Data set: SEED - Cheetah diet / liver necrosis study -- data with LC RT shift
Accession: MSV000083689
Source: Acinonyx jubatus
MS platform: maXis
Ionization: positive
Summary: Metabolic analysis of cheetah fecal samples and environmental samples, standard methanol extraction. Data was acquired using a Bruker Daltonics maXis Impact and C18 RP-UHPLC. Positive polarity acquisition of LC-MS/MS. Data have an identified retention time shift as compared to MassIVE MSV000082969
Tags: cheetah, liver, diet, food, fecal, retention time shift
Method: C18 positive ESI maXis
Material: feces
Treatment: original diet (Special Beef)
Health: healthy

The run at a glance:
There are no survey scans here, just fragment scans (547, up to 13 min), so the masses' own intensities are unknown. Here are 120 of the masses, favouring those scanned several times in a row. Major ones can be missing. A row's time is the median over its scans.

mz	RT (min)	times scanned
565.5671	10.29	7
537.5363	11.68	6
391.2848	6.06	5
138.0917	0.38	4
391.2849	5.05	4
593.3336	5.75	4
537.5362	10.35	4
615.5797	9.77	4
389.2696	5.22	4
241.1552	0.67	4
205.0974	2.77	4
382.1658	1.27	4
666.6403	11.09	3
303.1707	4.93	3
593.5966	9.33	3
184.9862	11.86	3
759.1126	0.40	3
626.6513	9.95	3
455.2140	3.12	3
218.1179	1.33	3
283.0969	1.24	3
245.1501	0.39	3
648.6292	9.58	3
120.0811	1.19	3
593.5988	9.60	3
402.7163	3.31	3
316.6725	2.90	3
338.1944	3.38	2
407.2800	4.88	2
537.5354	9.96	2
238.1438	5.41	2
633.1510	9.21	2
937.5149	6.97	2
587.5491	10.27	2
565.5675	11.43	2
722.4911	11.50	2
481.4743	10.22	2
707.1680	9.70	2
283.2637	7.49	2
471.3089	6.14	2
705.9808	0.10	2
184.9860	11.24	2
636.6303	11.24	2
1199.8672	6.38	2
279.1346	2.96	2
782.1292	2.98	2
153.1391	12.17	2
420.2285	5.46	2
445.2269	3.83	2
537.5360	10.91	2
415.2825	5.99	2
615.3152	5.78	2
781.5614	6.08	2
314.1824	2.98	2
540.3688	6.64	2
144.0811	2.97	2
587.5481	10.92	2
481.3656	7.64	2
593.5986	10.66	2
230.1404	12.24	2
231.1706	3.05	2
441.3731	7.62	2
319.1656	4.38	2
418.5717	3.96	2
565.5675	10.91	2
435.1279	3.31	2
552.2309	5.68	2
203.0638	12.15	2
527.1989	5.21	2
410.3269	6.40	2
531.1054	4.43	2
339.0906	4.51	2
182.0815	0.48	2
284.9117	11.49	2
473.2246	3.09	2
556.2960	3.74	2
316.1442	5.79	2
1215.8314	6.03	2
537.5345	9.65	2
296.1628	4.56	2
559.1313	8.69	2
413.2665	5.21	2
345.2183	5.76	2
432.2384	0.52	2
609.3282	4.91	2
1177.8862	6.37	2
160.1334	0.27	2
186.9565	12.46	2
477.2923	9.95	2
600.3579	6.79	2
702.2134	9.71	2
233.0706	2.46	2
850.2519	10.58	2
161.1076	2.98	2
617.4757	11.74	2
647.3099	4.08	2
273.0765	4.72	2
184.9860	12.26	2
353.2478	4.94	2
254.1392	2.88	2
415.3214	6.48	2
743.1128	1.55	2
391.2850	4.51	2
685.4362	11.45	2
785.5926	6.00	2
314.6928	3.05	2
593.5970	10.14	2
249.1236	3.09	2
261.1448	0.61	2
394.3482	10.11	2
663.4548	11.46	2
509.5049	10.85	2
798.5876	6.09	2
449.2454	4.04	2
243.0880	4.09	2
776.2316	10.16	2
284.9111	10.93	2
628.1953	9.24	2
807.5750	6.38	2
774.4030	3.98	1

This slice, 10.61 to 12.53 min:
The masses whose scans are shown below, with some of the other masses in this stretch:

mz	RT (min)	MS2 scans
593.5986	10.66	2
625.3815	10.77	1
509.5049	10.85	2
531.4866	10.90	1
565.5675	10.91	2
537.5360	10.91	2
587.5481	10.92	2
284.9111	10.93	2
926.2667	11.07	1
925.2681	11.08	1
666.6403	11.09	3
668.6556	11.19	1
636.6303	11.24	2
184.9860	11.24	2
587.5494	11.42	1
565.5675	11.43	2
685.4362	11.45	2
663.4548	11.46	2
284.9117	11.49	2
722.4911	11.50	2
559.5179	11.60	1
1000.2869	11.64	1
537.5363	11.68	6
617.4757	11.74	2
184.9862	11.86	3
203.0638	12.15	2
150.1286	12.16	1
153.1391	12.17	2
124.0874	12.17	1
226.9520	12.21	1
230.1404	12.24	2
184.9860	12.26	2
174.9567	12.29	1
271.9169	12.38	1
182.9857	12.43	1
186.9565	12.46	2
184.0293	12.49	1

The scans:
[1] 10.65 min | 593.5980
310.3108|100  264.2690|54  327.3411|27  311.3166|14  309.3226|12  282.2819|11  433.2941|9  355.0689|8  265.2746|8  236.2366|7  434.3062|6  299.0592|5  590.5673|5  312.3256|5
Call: Tentatively CCCCCCCCCCCCCCCCCC(=O)NCCNC(=O)CCCCCCCCCCCCCCCCC or a related isomer (C38H76N2O2, [M+H]+). Confidence 0.70. Likely class: Fatty Acyls. A better scan would help confirm this.
Fragment ions: 312.3256: C20H42NO+ | 310.3108: C20H40NO+ | 264.2690: C18H34N+

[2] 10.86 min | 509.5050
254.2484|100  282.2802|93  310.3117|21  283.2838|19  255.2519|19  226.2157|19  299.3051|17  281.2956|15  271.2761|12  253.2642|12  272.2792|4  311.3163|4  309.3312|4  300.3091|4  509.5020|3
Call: Tentatively N-[2-(tetradecanoylamino)ethyl]hexadecanamide, CCCCCCCCCCCCCCCC(=O)NCCNC(=O)CCCCCCCCCCCCC or a related isomer (C32H64N2O2, [M+H]+). Confidence 0.50. Likely class: Fatty Acyls.
Fragment ions: 509.5020: precursor | 310.3117: C20H40NO+ | 299.3051: C18H39N2O+ | 282.2802: C18H36NO+ | 281.2956: C18H37N2+ | 271.2761: C16H35N2O+ | 254.2484: C16H32NO+ | 253.2642: C16H33N2+

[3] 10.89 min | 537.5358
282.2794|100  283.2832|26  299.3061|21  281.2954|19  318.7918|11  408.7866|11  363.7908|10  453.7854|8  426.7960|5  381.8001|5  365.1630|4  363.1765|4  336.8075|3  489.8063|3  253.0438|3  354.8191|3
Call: Tentatively N-[2-(hexadecanoylamino)ethyl]hexadecanamide, CCCCCCCCCCCCCCCC(=O)NCCNC(=O)CCCCCCCCCCCCCCC or a related isomer (C34H68N2O2, [M+H]+). Confidence 0.65. Likely class: Fatty Acyls.
Fragment ions: 299.3061: C18H39N2O+ | 282.2794: C18H36NO+ | 281.2954: C18H37N2+

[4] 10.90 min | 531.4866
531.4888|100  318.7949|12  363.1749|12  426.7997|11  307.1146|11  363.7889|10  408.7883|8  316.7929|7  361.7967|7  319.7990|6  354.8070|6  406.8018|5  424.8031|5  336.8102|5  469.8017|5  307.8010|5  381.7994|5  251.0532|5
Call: Appears at about the same time as scan 2, and together they fit one molecule, C32H64N2O2, as [M+H]+ there and [M+Na]+ here. That would make the ion C32H64N2NaO2+.

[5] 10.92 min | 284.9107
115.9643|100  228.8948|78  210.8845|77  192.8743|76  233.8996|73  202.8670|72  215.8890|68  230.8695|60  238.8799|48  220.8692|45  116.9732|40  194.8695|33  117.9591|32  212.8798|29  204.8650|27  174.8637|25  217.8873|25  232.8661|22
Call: Likely inorganic or metal-containing ion. Confidence 0.80.

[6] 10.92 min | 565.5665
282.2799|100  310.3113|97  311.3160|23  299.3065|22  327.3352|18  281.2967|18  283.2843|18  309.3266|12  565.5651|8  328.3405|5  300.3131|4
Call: Likely N-[2-(hexadecanoylamino)ethyl]octadecanamide, CCCCCCCCCCCCCCCCCC(=O)NCCNC(=O)CCCCCCCCCCCCCCC or a close isomer (C36H72N2O2, [M+H]+). Confidence 0.73. Likely class: Fatty Acyls.
Fragment ions: 565.5651: precursor | 310.3113: C20H40NO+ | 309.3266: C20H41N2+ | 299.3065: C18H39N2O+ | 282.2799: C18H36NO+ | 281.2967: C18H37N2+

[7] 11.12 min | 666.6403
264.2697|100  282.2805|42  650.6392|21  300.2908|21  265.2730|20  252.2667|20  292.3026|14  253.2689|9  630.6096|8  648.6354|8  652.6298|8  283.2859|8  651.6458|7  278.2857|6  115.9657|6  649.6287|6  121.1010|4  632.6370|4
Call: A weak lead: Cer 42:1;O3, C42H83NO4, [M+H]+. Confidence 0.50.
Fragment ions: 300.2908: C18H38NO2+ | 282.2805: C18H36NO+ | 278.2857: C19H36N+ | 264.2697: C18H34N+ | 121.1010: C9H13+

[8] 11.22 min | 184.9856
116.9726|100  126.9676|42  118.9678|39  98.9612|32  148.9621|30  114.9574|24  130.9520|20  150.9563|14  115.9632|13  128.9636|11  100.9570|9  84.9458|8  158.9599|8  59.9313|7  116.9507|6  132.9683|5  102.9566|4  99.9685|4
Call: Likely inorganic or metal-containing ion. Confidence 0.80.

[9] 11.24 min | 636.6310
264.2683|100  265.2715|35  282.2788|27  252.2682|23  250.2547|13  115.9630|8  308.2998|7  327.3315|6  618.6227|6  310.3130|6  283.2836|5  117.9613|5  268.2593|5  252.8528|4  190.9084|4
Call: Fragments are those of a ceramide. Mass fits Cer 18:1;O2/23:0, C41H81NO3, as [M+H]+.
Fragment ions: 282.2788: C18H36NO+ | 264.2683: C18H34N+ | 252.2682: C17H34N+

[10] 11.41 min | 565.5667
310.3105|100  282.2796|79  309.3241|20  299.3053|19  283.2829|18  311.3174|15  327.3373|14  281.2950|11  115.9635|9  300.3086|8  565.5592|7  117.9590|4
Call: Likely N-[2-(hexadecanoylamino)ethyl]octadecanamide, CCCCCCCCCCCCCCCCCC(=O)NCCNC(=O)CCCCCCCCCCCCCCC or a close isomer (C36H72N2O2, [M+H]+). Confidence 0.73. Likely class: Fatty Acyls.
Fragment ions: 327.3373: C20H43N2O+ | 310.3105: C20H40NO+ | 299.3053: C18H39N2O+ | 282.2796: C18H36NO+ | 281.2950: C18H37N2+

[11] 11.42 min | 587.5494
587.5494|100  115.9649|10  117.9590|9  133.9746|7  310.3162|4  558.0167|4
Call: Comes out with scan 10, and the two masses fit one molecule, C36H72N2O2, as [M+H]+ there and [M+Na]+ here. The ion is then C36H72N2NaO2+.

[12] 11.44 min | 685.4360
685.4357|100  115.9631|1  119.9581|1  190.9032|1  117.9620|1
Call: Best ion formula, uncertain: C42H63NaO4P+. A better scan would help confirm this.

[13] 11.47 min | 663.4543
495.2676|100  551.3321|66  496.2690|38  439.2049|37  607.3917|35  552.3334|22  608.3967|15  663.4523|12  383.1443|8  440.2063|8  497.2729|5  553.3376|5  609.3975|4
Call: Level 2: Tris(2,4-di-tert-butylphenyl)phosphate | C42H63O4P | [M+H]+ | CC(C)(C)c1ccc(OP(=O)(Oc2ccc(C(C)(C)C)cc2C(C)(C)C)Oc2ccc(C(C)(C)C)cc2C(C)(C)C)c(C(C)(C)C)c1. (Organic acids and derivatives / Organic phosphoric acids and derivatives).
Fragment ions: 663.4523: precursor | 607.3917: C38H56O4P+ | 551.3321: C34H48O4P+ | 495.2676: C30H40O4P+ | 439.2049: C26H32O4P+

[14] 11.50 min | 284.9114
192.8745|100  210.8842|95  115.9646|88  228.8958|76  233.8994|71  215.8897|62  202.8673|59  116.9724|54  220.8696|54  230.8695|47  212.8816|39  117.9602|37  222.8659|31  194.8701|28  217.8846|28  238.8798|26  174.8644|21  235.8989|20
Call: Likely inorganic or metal-containing ion. Confidence 0.80.

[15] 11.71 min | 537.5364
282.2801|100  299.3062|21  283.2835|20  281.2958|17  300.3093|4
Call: Tentatively N-[2-(hexadecanoylamino)ethyl]hexadecanamide, CCCCCCCCCCCCCCCC(=O)NCCNC(=O)CCCCCCCCCCCCCCC or a related isomer (C34H68N2O2, [M+H]+). Confidence 0.68. Likely class: Fatty Acyls.
Fragment ions: 299.3062: C18H39N2O+ | 282.2801: C18H36NO+ | 281.2958: C18H37N2+

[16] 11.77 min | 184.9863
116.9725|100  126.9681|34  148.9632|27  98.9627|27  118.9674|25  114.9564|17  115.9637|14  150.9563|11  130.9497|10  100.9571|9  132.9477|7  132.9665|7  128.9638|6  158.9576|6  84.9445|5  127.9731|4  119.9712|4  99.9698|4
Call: Likely inorganic or metal-containing ion. Confidence 0.80.

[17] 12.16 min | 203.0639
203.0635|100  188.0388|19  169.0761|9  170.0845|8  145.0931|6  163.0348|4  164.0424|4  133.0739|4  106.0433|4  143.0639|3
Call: The ion is C11H11N2S+. A better scan would help confirm this.

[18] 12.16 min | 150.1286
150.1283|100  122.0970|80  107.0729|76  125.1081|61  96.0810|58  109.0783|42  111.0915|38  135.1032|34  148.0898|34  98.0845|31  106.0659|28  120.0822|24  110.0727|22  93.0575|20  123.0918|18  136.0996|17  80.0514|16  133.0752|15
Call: The ion is C10H16N+.

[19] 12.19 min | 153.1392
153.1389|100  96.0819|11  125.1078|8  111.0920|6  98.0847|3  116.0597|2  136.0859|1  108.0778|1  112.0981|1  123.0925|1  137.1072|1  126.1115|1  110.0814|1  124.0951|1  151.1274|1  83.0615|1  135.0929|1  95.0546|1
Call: The ion is C9H17N2+. Confidence 0.95. Likely class: Azepanes. A better scan would help confirm this.
Fragment ions: 153.1389: precursor | 137.1072: C8H13N2+ | 125.1078: C7H13N2+ | 123.0925: C7H11N2+ | 111.0920: C6H11N2+ | 96.0819: C6H10N+ | 83.0615: C4H7N2+

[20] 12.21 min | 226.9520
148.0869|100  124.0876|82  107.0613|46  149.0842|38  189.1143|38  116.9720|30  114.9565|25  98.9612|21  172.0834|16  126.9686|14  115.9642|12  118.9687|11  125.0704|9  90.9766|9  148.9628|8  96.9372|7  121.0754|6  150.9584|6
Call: Likely salt cluster ion. A better scan would help confirm this. Confidence 0.78.

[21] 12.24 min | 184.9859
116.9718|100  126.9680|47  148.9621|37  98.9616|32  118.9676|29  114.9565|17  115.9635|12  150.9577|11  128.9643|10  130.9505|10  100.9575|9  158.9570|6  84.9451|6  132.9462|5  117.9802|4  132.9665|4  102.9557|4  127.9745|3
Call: Likely inorganic or metal-containing ion. Confidence 0.80.

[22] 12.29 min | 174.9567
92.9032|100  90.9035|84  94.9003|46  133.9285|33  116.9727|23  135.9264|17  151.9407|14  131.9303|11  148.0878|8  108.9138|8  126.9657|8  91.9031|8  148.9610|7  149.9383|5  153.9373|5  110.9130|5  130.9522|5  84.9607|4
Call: Likely inorganic or metal-containing ion. Confidence 0.80.

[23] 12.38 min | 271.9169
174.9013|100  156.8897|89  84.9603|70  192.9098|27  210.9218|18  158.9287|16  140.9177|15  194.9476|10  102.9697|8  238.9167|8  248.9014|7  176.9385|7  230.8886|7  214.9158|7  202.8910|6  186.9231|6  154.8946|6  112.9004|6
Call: Likely inorganic or metal-containing ion. Confidence 0.80.

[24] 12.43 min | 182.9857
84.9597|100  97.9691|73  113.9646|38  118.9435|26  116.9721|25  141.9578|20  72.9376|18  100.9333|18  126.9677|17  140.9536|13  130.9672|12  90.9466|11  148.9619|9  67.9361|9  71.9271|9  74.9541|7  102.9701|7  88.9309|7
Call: Likely inorganic or metal-containing ion. Confidence 0.80.

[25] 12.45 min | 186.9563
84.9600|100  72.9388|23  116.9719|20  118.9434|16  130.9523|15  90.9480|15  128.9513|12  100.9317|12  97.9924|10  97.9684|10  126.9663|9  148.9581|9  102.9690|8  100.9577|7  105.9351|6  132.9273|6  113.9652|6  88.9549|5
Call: Likely inorganic or metal-containing ion. Confidence 0.80.

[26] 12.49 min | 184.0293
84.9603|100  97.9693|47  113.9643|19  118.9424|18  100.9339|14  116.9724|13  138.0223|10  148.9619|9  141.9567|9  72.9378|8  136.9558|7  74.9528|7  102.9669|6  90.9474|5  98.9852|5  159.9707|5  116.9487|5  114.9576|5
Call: Likely inorganic or metal-containing ion. Confidence 0.80.

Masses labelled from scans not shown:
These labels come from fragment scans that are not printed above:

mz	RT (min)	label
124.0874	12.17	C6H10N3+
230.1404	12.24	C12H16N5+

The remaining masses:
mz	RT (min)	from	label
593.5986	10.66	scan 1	tentatively CCCCCCCCCCCCCCCCCC(=O)NCCNC(=O)CCCCCCCCCCCCCCCCC or an isomer, C38H76N2O2 [M+H]+, usually a lab contaminant
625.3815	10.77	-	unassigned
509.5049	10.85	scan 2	tentatively N-[2-(tetradecanoylamino)ethyl]hexadecanamide or an isomer, C32H64N2O2 [M+H]+, usually a lab contaminant
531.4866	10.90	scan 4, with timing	probably [M+Na]+ of the molecule that gives 509.5049 (C32H64N2O2), usually a lab contaminant
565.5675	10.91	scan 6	likely N-[2-(hexadecanoylamino)ethyl]octadecanamide or an isomer, C36H72N2O2 [M+H]+, usually a lab contaminant
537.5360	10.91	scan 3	tentatively N-[2-(hexadecanoylamino)ethyl]hexadecanamide or an isomer, C34H68N2O2 [M+H]+, usually a lab contaminant
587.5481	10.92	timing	probably [M+Na]+ of the molecule that gives 565.5675 (likely N-[2-(hexadecanoylamino)ethyl]octadecanamide or an isomer), usually a lab contaminant
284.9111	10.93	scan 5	probably an inorganic or metal-containing ion
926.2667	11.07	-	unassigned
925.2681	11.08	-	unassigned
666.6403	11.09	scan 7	tentatively Cer 42:1;O3, C42H83NO4 [M+H]+
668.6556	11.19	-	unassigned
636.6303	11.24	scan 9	Cer 18:1;O2/23:0, C41H81NO3 [M+H]+
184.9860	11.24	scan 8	probably an inorganic or metal-containing ion
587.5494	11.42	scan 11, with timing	probably [M+Na]+ of the molecule that gives 565.5675 (likely N-[2-(hexadecanoylamino)ethyl]octadecanamide or an isomer), usually a lab contaminant
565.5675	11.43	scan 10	likely N-[2-(hexadecanoylamino)ethyl]octadecanamide or an isomer, C36H72N2O2 [M+H]+, usually a lab contaminant
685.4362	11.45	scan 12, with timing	probably [M+Na]+ of the molecule that gives 663.4548 (putatively Tris(2,4-di-tert-butylphenyl)phosphate), usually a lab contaminant
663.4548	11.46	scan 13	putatively Tris(2,4-di-tert-butylphenyl)phosphate, C42H63O4P [M+H]+, usually a lab contaminant
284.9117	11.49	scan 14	probably an inorganic or metal-containing ion
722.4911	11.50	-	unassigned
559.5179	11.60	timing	probably [M+Na]+ of the molecule that gives 537.5363 (tentatively N-[2-(hexadecanoylamino)ethyl]hexadecanamide or an isomer), usually a lab contaminant
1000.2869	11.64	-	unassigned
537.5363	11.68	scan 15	tentatively N-[2-(hexadecanoylamino)ethyl]hexadecanamide or an isomer, C34H68N2O2 [M+H]+, usually a lab contaminant
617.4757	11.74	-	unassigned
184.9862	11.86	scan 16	probably an inorganic or metal-containing ion
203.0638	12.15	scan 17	probably C11H11N2S+
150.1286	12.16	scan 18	probably C10H16N+
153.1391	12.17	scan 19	probably C9H17N2+
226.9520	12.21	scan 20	probably a salt cluster ion
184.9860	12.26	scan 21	probably an inorganic or metal-containing ion
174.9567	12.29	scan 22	probably an inorganic or metal-containing ion
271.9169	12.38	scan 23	probably an inorganic or metal-containing ion
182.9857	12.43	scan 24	probably an inorganic or metal-containing ion
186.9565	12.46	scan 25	probably an inorganic or metal-containing ion
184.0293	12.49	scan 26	probably an inorganic or metal-containing ion

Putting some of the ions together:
- At 10.85 min, 2 masses probably come from one molecule, tentatively N-[2-(tetradecanoylamino)ethyl]hexadecanamide or an isomer (C32H64N2O2), usually a lab contaminant: 509.5049 [M+H]+ and 531.4866 [M+Na]+.
- At 10.91 min, 2 masses probably come from one molecule, likely N-[2-(hexadecanoylamino)ethyl]octadecanamide or an isomer (C36H72N2O2), usually a lab contaminant: 565.5675 [M+H]+ and 587.5481 [M+Na]+.
- At 11.43 min, 2 masses probably come from one molecule, likely N-[2-(hexadecanoylamino)ethyl]octadecanamide or an isomer (C36H72N2O2), usually a lab contaminant: 565.5675 [M+H]+ and 587.5494 [M+Na]+.
- At 11.46 min, 2 masses probably come from one molecule, putatively Tris(2,4-di-tert-butylphenyl)phosphate (C42H63O4P), usually a lab contaminant: 663.4548 [M+H]+ and 685.4362 [M+Na]+.
- At 11.68 min, 2 masses probably come from one molecule, tentatively N-[2-(hexadecanoylamino)ethyl]hexadecanamide or an isomer (C34H68N2O2), usually a lab contaminant: 537.5363 [M+H]+ and 559.5179 [M+Na]+.